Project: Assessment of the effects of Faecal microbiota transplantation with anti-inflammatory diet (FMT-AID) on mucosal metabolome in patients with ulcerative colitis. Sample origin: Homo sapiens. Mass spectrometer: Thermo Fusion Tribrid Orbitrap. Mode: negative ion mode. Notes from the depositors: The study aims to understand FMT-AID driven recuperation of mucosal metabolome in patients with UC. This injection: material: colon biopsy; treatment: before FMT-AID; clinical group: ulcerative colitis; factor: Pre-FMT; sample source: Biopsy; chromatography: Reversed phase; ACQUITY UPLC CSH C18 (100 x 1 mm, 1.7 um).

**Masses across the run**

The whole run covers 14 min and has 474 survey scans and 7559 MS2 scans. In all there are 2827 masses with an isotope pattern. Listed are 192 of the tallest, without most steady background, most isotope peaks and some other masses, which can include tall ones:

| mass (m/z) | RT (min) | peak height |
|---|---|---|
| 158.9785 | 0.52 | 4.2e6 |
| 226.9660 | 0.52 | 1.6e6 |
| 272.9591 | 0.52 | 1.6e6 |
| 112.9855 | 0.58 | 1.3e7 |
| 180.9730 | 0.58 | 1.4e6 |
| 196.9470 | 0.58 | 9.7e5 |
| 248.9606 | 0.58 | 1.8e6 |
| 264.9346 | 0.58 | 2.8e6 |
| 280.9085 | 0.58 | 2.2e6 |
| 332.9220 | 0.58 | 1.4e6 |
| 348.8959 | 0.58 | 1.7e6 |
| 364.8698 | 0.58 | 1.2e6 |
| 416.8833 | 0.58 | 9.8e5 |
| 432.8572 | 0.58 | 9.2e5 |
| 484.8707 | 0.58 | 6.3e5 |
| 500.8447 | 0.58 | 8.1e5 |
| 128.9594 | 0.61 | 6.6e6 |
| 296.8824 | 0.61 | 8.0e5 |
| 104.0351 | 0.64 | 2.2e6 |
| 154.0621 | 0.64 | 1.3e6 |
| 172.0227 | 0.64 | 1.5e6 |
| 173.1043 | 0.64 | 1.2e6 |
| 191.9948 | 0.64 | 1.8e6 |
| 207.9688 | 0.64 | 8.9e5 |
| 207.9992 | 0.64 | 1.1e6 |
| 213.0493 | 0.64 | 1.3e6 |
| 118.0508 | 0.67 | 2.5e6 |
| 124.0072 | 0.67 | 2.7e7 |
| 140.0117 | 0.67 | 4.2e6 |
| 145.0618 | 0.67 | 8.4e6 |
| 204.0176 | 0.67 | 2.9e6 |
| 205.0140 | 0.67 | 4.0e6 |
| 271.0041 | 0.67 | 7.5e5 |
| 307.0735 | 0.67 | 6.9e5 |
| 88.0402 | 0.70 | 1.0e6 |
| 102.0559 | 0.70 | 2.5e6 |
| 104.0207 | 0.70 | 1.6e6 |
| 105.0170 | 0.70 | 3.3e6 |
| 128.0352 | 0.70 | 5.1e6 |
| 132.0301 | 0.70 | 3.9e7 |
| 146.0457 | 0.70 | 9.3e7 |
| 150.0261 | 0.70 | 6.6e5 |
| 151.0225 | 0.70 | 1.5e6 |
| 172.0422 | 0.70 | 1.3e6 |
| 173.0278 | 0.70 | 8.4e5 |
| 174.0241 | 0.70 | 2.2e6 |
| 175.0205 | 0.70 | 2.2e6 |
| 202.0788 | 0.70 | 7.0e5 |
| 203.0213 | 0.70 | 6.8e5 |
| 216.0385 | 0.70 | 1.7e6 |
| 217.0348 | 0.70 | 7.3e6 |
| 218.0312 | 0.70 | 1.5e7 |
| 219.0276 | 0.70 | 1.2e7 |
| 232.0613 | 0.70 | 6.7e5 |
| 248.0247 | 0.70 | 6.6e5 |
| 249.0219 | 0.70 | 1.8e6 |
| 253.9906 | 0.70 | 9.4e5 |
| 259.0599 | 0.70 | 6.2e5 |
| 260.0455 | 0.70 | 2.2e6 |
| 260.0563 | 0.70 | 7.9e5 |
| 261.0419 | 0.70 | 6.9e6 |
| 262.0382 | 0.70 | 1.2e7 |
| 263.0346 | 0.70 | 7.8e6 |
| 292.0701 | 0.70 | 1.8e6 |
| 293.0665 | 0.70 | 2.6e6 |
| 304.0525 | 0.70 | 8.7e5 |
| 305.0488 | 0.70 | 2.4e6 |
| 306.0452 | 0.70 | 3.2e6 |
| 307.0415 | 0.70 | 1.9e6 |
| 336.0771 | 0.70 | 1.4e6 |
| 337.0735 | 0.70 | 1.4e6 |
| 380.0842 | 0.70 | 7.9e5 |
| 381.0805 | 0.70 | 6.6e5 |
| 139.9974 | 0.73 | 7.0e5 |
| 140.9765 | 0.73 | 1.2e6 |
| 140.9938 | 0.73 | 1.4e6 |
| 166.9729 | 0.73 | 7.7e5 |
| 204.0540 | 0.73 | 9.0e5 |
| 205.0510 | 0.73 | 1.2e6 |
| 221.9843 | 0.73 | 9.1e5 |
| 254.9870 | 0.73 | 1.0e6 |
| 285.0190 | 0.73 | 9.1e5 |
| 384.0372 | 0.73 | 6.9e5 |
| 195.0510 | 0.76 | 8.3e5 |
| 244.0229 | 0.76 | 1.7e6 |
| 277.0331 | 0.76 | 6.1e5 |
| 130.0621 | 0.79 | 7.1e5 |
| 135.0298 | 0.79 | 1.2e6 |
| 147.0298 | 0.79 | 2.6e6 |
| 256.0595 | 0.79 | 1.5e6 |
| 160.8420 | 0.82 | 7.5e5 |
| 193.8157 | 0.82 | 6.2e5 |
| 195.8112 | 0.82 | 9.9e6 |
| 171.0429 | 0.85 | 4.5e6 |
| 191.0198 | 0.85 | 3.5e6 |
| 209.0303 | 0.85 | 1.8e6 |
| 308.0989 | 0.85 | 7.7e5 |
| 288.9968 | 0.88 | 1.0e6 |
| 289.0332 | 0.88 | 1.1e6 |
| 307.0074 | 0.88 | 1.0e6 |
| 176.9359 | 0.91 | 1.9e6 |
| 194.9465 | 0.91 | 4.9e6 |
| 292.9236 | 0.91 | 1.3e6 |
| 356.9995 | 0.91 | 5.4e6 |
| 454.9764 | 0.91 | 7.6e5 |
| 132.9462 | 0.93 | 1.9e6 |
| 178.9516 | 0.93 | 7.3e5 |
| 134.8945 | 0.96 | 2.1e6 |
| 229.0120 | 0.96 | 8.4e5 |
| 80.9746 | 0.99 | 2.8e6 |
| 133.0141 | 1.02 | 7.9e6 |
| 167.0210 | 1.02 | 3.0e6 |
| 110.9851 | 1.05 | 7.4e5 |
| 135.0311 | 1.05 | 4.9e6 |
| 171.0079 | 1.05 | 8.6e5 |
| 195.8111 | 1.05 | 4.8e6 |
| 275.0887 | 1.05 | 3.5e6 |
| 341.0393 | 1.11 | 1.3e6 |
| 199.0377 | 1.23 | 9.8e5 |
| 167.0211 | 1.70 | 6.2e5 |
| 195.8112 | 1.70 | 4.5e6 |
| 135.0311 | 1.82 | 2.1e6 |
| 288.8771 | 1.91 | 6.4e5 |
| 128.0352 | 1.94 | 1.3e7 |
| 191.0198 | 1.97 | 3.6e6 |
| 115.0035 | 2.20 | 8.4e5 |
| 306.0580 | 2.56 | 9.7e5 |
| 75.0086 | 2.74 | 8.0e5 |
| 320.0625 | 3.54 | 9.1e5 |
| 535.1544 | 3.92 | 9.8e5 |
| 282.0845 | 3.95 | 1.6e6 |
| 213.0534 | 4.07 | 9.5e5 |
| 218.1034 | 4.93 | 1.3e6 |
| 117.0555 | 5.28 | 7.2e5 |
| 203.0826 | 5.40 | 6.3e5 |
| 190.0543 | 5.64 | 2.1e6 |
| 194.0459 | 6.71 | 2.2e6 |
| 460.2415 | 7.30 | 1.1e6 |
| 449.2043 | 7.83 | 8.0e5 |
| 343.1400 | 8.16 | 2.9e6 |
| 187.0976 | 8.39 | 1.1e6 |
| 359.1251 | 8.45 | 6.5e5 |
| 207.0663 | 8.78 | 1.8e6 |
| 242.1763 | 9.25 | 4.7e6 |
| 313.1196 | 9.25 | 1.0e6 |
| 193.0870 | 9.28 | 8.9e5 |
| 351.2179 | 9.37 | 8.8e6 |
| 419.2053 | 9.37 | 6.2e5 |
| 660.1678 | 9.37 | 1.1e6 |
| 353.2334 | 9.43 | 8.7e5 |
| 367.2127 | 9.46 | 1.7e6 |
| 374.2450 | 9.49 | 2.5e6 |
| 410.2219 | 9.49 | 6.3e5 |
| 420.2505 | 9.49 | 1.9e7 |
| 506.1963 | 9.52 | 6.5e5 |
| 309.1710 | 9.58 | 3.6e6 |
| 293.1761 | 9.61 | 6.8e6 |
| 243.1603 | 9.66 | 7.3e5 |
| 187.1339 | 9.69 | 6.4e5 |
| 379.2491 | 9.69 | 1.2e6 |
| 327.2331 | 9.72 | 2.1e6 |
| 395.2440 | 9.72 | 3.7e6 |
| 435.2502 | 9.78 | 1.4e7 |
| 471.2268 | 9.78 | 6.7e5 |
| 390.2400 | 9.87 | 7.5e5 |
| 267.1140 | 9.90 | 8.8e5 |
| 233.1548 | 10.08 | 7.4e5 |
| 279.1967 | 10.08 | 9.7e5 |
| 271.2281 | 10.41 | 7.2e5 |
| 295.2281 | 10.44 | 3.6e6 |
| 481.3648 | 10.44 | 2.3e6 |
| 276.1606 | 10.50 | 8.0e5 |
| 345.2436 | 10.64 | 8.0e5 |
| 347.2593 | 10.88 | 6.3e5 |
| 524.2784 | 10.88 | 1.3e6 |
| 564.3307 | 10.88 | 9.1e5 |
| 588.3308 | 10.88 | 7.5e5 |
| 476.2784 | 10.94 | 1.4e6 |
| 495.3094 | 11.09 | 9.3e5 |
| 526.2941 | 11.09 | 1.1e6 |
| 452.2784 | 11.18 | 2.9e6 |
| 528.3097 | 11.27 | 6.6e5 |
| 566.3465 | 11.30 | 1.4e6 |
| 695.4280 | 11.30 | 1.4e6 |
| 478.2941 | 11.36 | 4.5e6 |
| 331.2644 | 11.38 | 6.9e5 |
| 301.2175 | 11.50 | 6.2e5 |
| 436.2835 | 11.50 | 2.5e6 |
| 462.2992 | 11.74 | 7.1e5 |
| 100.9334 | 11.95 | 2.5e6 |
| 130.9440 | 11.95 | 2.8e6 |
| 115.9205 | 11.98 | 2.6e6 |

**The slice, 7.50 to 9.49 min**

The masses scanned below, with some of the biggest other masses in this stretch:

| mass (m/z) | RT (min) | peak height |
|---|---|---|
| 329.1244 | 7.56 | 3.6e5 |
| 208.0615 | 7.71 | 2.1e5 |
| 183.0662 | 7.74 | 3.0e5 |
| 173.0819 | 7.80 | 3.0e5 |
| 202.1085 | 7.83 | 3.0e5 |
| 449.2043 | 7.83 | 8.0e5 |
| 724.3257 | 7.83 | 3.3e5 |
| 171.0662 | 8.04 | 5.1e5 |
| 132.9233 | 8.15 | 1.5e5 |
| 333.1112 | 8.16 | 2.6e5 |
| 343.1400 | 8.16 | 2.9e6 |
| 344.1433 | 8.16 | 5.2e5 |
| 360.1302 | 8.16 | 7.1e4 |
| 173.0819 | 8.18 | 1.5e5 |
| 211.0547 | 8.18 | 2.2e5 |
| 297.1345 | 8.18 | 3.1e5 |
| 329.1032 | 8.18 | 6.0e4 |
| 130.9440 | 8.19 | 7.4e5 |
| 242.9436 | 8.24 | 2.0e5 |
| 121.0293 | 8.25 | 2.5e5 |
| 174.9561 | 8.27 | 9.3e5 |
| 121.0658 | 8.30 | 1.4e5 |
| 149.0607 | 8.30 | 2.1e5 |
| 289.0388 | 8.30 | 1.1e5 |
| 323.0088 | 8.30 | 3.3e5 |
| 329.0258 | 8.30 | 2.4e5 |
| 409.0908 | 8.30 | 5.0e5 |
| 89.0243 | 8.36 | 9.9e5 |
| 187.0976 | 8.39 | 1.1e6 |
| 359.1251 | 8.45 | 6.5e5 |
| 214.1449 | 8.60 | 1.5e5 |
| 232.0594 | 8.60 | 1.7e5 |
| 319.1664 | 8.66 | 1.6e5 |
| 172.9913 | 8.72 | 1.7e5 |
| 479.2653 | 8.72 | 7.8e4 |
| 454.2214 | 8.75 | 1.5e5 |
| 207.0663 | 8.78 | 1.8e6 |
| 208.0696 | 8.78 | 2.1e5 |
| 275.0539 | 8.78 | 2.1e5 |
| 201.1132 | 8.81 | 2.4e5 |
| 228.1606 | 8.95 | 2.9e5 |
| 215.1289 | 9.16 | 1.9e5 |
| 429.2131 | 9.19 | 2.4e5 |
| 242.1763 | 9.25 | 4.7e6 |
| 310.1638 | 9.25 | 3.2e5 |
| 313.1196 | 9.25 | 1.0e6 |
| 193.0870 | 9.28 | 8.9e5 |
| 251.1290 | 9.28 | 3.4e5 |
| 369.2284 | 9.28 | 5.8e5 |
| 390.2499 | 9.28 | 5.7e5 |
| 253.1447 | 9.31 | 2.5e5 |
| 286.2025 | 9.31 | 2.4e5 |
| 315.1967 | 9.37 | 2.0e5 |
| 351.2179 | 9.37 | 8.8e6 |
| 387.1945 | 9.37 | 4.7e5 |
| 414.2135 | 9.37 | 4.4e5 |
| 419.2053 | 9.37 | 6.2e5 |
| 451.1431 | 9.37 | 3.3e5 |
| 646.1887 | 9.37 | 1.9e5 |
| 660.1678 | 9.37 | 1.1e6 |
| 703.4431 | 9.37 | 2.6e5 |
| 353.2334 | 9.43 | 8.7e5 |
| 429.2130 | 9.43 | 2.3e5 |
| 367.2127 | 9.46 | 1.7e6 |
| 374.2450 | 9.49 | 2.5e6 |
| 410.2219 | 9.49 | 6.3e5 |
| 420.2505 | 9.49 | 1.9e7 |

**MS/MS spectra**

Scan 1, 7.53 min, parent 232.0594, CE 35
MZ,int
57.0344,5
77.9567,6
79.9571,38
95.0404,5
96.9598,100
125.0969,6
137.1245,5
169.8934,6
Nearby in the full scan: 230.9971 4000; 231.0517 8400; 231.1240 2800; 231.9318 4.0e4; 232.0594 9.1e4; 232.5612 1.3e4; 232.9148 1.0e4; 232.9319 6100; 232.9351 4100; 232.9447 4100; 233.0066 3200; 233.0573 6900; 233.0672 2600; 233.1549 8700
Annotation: Reads as inorganic or metal-containing ion. A better scan would help confirm this.

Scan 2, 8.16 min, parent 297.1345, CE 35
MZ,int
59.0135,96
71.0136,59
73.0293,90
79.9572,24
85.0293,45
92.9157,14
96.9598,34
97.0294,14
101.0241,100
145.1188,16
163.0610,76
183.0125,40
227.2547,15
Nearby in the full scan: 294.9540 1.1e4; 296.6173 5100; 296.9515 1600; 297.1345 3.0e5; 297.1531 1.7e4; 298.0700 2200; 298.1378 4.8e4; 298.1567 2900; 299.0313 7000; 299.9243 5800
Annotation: The ion is C15H21O6-.
Annotated peaks: 59.0135: C2H3O2-; 71.0136: C3H3O2-; 73.0293: C3H5O2-; 85.0293: C4H5O2-; 97.0294: C5H5O2-; 101.0241: C4H5O3- (C11H16O3 lost); 163.0610: C6H11O5- (C9H10O lost)

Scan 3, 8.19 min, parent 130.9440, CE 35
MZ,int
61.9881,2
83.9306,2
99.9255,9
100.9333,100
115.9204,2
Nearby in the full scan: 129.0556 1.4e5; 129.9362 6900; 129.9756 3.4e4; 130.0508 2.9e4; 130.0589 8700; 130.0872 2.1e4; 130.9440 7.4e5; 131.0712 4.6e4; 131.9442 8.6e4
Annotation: Reads as inorganic or metal-containing ion.

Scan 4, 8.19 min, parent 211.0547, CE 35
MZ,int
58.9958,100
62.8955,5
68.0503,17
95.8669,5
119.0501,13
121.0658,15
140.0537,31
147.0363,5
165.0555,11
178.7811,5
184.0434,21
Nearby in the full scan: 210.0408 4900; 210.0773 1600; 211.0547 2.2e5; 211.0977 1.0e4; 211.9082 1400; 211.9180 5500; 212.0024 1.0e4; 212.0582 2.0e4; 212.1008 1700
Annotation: C9H11N2O2S-; most likely C9H12N2O2S as [M-H]-. No structure assigned. Class: Carboxylic acids and derivatives.
Annotated peaks: 58.9958: C2H3S- (C7H8N2O2 lost); 68.0503: C4H6N- (C5H5NO2S lost); 119.0501: C8H7O- (CH4N2OS lost); 121.0658: C8H9O- (CH2N2OS lost); 140.0537: C7H10NS- (C2HNO2 lost); 184.0434: C8H10NO2S- (HCN lost)

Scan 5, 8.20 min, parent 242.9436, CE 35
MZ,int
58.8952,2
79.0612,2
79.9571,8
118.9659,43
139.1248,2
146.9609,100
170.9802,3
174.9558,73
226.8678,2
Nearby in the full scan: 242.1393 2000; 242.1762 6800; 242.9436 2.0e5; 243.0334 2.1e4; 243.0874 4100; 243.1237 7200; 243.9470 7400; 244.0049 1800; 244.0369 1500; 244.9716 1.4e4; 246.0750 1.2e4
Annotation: Reads as inorganic or metal-containing ion. A better scan would help confirm this.

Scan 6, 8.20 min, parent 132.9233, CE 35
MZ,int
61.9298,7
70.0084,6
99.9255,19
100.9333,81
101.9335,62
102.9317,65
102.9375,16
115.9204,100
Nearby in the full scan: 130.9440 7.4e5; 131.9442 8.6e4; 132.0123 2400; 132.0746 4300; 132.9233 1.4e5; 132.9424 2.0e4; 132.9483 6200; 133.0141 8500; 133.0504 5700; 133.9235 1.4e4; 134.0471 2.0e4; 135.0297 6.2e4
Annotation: Reads as inorganic or metal-containing ion.

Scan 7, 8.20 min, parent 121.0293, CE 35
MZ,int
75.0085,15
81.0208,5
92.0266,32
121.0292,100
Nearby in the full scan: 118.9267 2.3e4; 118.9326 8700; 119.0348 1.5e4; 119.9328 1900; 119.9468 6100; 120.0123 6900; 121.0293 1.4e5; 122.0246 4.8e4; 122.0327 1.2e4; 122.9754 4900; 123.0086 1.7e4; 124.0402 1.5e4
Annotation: [M-H]- of C7H6O2; best candidate, uncertain: 4-hydroxybenzaldehyde, O=Cc1ccc(O)cc1. Class: Organooxygen compounds. A better scan would help confirm this.
Annotated peaks: 92.0266: C6H4O-•; 121.0292: precursor
Candidates for C7H6O2 [M-H]-, with the chance of each: 4-hydroxybenzaldehyde, O=Cc1ccc(O)cc1 61%; 3-Hydroxybenzaldehyde, O=Cc1cccc(O)c1 17%; not listed 22%

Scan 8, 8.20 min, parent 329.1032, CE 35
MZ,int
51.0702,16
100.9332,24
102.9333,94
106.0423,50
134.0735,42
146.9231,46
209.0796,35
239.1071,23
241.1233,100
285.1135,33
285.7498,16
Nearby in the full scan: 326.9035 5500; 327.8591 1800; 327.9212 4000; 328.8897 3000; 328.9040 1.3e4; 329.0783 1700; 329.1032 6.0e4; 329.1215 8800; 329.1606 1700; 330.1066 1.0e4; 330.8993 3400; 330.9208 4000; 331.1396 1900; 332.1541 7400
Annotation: C18H17O6-; most likely C18H18O6 as [M-H]-. No structure assigned.
Annotated peaks: 106.0423: C7H6O-•; 134.0735: C9H10O-•; 239.1071: C16H15O2- (C2H2O4 lost); 241.1233: C16H17O2- (C2O4 lost); 285.1135: C17H17O4- (CO2 lost)

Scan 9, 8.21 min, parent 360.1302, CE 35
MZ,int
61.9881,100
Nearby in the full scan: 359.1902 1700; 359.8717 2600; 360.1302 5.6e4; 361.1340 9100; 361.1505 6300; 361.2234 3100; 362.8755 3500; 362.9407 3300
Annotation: Appears at about the same time as scan 2, and together they fit one molecule, C15H22O6, as [M-H]- there and [M+NO3]- here. That would make the ion C15H22NO9-.

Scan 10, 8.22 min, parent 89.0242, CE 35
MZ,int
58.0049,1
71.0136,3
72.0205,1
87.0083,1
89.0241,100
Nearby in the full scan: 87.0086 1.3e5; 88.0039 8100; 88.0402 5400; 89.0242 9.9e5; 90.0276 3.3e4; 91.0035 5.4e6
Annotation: [M-H]- of C3H6O3; a weak lead is Dihydroxyacetone, O=C(CO)CO or something close to it.

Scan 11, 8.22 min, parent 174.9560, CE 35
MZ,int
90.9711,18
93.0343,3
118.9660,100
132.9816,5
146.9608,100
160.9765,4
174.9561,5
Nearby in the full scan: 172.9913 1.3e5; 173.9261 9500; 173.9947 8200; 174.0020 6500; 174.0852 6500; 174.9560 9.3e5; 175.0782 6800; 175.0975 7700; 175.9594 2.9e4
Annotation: Probably not a sample metabolite as such: calcium adduct ion, CaC3H3O6-.

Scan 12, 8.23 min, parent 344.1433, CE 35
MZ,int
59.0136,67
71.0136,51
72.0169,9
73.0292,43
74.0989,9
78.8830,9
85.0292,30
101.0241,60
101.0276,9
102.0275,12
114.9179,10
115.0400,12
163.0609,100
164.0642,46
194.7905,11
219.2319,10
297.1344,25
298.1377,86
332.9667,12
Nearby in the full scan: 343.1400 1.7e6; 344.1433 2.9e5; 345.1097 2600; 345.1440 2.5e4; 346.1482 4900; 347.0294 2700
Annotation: The ion is C16H23O8-. The selected precursor is its M+1 isotope peak.

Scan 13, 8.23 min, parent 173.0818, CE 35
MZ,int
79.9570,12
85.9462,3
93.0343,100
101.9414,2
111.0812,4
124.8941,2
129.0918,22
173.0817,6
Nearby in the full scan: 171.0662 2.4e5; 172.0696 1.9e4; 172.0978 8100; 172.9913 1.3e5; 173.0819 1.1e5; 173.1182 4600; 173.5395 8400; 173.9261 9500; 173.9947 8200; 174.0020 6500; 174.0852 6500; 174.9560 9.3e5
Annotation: The ion is C8H13O4-.
Annotated peaks: 93.0343: C6H5O-; 129.0918: C7H13O2- (CO2 lost); 173.0817: precursor

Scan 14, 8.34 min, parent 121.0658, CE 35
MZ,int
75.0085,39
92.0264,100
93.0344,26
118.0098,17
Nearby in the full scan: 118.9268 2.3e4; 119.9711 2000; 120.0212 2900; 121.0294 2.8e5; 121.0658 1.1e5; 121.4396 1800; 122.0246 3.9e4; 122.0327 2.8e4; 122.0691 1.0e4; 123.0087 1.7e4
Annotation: The ion is C8H9O-.
Annotated peaks: 92.0264: C6H4O-•; 93.0344: C6H5O- (C2H4 lost)

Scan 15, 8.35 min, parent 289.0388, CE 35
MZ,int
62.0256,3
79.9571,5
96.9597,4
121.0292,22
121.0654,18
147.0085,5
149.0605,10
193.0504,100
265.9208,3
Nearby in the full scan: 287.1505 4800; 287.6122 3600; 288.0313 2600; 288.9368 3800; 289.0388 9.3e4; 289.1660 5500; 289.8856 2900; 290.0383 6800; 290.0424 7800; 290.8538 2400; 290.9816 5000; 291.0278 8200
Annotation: Formula only (level 4): ion C11H13O7S-; adduct uncertain.
Annotated peaks: 96.9597: HO4S- (C11H12O3 lost); 121.0292: C7H5O2- (C4H8O5S lost); 121.0654: C8H9O- (C3H4O6S lost); 149.0605: C9H9O2- (C2H4O5S lost); 193.0504: C10H9O4- (CH4O3S lost)

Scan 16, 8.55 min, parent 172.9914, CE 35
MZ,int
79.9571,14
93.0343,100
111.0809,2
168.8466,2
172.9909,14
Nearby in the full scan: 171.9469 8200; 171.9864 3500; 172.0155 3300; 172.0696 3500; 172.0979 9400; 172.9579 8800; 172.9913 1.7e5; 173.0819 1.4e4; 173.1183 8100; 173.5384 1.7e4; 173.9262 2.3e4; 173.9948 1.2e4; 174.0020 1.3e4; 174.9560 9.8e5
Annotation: Best structure, with high confidence: Phenylsulfate, O=S(=O)(O)Oc1ccccc1 (C6H6O4S, [M-H]-). Class: Organic sulfuric acids and derivatives.
Annotated peaks: 93.0343: C6H5O- (*Oc1ccccc1); 172.9909: precursor
Candidates for C6H6O4S [M-H]-, with the chance of each: Phenylsulfate, O=S(=O)(O)Oc1ccccc1 93%; not listed 7%

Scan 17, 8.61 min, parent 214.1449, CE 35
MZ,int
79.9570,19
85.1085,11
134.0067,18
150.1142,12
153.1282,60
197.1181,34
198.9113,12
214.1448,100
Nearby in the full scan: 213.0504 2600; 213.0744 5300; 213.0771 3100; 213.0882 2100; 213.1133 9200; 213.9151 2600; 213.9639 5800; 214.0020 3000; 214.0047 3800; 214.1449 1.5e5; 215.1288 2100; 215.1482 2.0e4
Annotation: C11H20NO3-; most likely C11H21NO3 as [M-H]-. No structure assigned.
Annotated peaks: 150.1142: C6H16NO3- (C5H4 lost); 153.1282: C10H17O- (CH3NO2 lost); 197.1181: C11H17O3- (NH3 lost); 214.1448: precursor
Candidates for C11H21NO3 [M-H]-, with the chance of each: 11-amino-11-oxoundecanoic acid, NC(=O)CCCCCCCCCC(=O)O (in silico) 9%; 2-amino-10-oxoundecanoic acid, CC(=O)CCCCCCCC(N)C(=O)O 3%; not listed 88%

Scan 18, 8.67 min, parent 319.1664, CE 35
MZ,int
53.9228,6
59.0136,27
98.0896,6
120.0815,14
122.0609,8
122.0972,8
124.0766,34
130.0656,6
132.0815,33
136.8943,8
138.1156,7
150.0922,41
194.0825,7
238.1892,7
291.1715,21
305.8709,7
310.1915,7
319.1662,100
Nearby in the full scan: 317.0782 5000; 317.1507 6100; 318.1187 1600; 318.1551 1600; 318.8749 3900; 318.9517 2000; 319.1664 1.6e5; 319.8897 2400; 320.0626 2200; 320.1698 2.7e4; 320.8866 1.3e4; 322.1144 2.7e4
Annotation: C17H23N2O4-; most likely C17H24N2O4 as [M-H]-. No structure assigned.
Annotated peaks: 59.0136: C2H3O2-; 120.0815: C8H10N- (C9H13NO4 lost); 122.0609: C7H8NO- (C10H15NO3 lost); 122.0972: C8H12N- (C9H11NO4 lost); 124.0766: C7H10NO- (C10H13NO3 lost); 130.0656: C9H8N- (C8H15NO4 lost); 132.0815: C9H10N- (C8H13NO4 lost); 150.0922: C9H12NO- (C8H11NO3 lost); 194.0825: C10H12NO3- (C7H11NO lost); 291.1715: C16H23N2O3- (CO lost); 319.1662: precursor
Candidates for C17H24N2O4 [M-H]-, with the chance of each: N,1-dicyclohexyl-2,4,5-trioxopyrrolidine-3-carboxamide, O=C(NC1CCCCC1)C1C(=O)C(=O)N(C2CCCCC2)C1=O 17%; not listed 83%

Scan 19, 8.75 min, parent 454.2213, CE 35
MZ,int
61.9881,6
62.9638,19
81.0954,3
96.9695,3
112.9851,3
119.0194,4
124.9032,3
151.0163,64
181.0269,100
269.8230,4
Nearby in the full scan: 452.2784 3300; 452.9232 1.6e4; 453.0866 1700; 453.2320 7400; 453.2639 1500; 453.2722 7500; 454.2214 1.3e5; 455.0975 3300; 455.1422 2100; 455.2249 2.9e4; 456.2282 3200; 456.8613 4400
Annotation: Level 4: C19H37NO9P-.
Annotated peaks: 151.0163: C4H8O4P-; 181.0269: C5H10O5P-

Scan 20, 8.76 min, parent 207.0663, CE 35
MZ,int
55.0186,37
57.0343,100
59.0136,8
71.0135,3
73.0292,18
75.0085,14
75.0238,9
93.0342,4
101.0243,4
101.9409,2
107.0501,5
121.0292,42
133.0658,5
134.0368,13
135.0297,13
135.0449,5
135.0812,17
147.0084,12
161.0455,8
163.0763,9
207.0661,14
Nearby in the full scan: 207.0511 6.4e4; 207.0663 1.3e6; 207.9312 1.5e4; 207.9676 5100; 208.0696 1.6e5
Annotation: The ion is C11H11O4-. Class: Benzene and substituted derivatives.
Annotated peaks: 55.0186: C3H3O- (C8H8O3 lost); 57.0343: C3H5O- (C8H6O3 lost); 59.0136: C2H3O2- (C9H8O2 lost); 73.0292: C3H5O2- (C8H6O2 lost); 75.0085: C2H3O3- (C9H8O lost); 93.0342: C6H5O- (C5H6O3 lost); 101.0243: C4H5O3- (C7H6O lost); 107.0501: C7H7O- (C4H4O3 lost); 121.0292: C7H5O2- (C4H6O2 lost); 133.0658: C9H9O- (C2H2O3 lost); 134.0368: C8H6O2-•; 135.0449: C8H7O2- (C3H4O2 lost); 135.0812: C9H11O- (C2O3 lost); 163.0763: C10H11O2- (CO2 lost); 207.0661: precursor

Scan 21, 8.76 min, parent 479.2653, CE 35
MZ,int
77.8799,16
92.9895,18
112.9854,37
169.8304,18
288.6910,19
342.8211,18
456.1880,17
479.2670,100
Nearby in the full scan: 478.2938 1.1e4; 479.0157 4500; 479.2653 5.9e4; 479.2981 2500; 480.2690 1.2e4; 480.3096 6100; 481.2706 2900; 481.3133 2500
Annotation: Tentative composition C26H39O8-. A better scan would help confirm this. Some main peaks are unassigned, so the spectrum may be mixed.

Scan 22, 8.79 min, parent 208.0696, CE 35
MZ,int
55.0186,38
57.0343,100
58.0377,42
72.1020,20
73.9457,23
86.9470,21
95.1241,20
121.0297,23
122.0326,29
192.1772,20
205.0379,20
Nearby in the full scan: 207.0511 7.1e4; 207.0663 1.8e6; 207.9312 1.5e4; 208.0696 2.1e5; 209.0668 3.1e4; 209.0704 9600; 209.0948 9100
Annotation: The ion is C11H11O4-. The selected precursor is its M+1 isotope peak.

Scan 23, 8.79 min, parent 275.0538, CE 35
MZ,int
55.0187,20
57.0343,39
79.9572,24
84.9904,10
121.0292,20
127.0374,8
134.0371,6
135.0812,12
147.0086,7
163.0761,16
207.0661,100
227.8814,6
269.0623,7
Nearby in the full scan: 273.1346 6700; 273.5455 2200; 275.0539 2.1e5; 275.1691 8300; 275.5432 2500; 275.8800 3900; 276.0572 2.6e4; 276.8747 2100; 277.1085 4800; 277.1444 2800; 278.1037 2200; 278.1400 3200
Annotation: [M-H+HCOONa]- of C11H12O4; best candidate, uncertain: 2-propoxycarbonylbenzoic acid, CCCOC(=O)c1ccccc1C(=O)O. Class: Benzene and substituted derivatives. Another ion of the same compound would help confirm this.
Annotated peaks: 55.0187: C3H3O-; 57.0343: C3H5O-; 84.9904: CH2NaO3- (C11H10O3 lost); 121.0292: C7H5O2- (C5H7NaO4 lost); 127.0374: C4H8NaO3- (C8H4O3 lost); 135.0812: C9H11O- (C3HNaO5 lost); 163.0761: C10H11O2- (C2HNaO4 lost); 207.0661: C11H11O4- (CHNaO2 lost)

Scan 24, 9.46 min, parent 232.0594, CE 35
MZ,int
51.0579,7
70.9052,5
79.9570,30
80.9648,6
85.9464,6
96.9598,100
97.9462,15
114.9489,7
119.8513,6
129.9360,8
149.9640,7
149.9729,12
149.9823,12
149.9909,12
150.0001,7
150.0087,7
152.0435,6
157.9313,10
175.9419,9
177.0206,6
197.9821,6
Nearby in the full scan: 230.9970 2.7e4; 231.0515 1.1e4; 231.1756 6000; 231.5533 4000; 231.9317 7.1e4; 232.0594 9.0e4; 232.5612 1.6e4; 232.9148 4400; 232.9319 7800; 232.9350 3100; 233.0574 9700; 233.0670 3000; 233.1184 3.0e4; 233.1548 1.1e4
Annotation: Reads as inorganic or metal-containing ion. The spectrum may be mixed.

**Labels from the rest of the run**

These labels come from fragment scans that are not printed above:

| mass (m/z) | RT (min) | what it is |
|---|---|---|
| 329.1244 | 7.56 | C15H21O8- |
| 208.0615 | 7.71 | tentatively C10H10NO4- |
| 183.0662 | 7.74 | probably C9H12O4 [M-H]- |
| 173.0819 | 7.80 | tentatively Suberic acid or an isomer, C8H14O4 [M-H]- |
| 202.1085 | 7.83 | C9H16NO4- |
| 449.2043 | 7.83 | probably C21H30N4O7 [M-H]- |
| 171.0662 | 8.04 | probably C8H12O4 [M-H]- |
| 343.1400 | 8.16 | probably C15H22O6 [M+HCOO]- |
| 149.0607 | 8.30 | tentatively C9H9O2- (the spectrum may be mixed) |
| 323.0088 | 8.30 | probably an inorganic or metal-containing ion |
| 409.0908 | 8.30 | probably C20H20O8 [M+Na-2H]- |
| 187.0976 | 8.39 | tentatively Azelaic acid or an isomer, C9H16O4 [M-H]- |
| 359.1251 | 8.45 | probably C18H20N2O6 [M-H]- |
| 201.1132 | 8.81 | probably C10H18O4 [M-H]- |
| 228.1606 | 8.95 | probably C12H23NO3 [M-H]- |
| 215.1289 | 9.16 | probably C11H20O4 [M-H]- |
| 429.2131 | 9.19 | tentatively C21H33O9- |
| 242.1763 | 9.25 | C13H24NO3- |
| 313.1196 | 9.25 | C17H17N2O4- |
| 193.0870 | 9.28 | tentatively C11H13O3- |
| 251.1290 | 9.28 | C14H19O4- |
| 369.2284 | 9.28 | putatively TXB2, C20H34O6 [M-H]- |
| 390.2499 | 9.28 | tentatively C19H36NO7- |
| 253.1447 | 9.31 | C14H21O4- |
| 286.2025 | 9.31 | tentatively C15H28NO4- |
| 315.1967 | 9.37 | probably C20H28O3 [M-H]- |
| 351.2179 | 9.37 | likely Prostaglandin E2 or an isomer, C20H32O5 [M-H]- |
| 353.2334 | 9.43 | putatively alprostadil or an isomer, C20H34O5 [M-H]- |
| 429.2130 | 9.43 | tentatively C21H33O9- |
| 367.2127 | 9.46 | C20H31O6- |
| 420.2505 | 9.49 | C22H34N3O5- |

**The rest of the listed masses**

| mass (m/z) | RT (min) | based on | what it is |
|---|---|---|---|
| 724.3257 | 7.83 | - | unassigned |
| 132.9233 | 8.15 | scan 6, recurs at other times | probably an inorganic or metal-containing ion (perhaps background, or a peak's tail) |
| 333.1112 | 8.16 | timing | probably [M+Cl]- of the molecule that gives 343.1400 (C15H22O6) |
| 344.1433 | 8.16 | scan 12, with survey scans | probably an isotope peak of 343.1400 |
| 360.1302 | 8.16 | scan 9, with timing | probably [M+NO3]- of the molecule that gives 343.1400 (C15H22O6) |
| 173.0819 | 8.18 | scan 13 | C8H13O4- |
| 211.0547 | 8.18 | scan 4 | probably C9H12N2O2S [M-H]- |
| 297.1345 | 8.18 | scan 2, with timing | probably [M-H]- of the molecule that gives 343.1400 (C15H22O6) |
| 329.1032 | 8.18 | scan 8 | probably C18H18O6 [M-H]- |
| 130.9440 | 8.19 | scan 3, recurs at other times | probably an inorganic or metal-containing ion (perhaps background, or a peak's tail) |
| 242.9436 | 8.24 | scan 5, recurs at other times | probably an inorganic or metal-containing ion (perhaps background, or a peak's tail) |
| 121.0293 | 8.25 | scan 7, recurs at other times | tentatively 4-hydroxybenzaldehyde, C7H6O2 [M-H]- (perhaps background, or a peak's tail) |
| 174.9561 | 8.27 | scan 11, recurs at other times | probably a calcium adduct ion (perhaps background, or a peak's tail) |
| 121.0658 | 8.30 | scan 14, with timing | C8H9O-, probably an in-source fragment of the molecule that gives 289.0388 (C11H13O7S-) |
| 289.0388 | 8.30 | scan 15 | C11H13O7S- |
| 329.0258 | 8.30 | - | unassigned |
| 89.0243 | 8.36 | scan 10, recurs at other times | tentatively Dihydroxyacetone or an isomer, C3H6O3 [M-H]- (perhaps background, or a peak's tail) |
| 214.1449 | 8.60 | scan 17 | probably C11H21NO3 [M-H]- |
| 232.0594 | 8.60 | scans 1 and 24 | probably an inorganic or metal-containing ion |
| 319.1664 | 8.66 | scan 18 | probably C17H24N2O4 [M-H]- |
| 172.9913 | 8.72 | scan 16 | Phenylsulfate, C6H6O4S [M-H]- |
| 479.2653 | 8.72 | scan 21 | tentatively C26H39O8- (the spectrum may be mixed) |
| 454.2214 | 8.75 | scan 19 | C19H37NO9P- |
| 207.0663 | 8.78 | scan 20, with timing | probably [M-H]- of the molecule that gives 275.0539 (tentatively 2-propoxycarbonylbenzoic acid), usually a lab contaminant |
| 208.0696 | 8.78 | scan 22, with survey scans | probably an isotope peak of 207.0663 |
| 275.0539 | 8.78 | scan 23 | tentatively 2-propoxycarbonylbenzoic acid, C11H12O4 [M-H+HCOONa]-, usually a lab contaminant |
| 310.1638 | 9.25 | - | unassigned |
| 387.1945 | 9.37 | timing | probably [M+Cl]- of the molecule that gives 351.2179 (likely Prostaglandin E2 or an isomer) |
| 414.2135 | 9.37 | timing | probably [M+NO3]- of the molecule that gives 351.2179 (likely Prostaglandin E2 or an isomer) |
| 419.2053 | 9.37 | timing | probably [M-H+HCOONa]- of the molecule that gives 351.2179 (likely Prostaglandin E2 or an isomer) |
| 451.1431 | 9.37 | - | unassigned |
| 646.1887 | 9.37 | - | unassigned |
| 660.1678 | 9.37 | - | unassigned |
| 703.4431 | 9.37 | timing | probably [2M-H]- of the molecule that gives 351.2179 (likely Prostaglandin E2 or an isomer) |
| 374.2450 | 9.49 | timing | probably [M-H]- of the molecule that gives 420.2505 (C21H33N3O3) |
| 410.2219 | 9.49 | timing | probably [M+Cl]- of the molecule that gives 420.2505 (C21H33N3O3) |

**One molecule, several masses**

- At 8.16 min, 4 masses probably come from one molecule, C15H22O6: 343.1400 [M+HCOO]-, 297.1345 [M-H]-, 333.1112 [M+Cl]- and 360.1302 [M+NO3]-.
- At 8.78 min, 2 masses probably come from one molecule, tentatively 2-propoxycarbonylbenzoic acid (C11H12O4), usually a lab contaminant: 275.0539 [M-H+HCOONa]- and 207.0663 [M-H]-.
- At 9.37 min, 5 masses probably come from one molecule, likely Prostaglandin E2 or an isomer (C20H32O5): 351.2179 [M-H]-, 387.1945 [M+Cl]-, 414.2135 [M+NO3]-, 419.2053 [M-H+HCOONa]- and 703.4431 [2M-H]-.
- At 9.49 min, 3 masses probably come from one molecule, C21H33N3O3: 420.2505 [M+HCOO]-, 374.2450 [M-H]- and 410.2219 [M+Cl]-.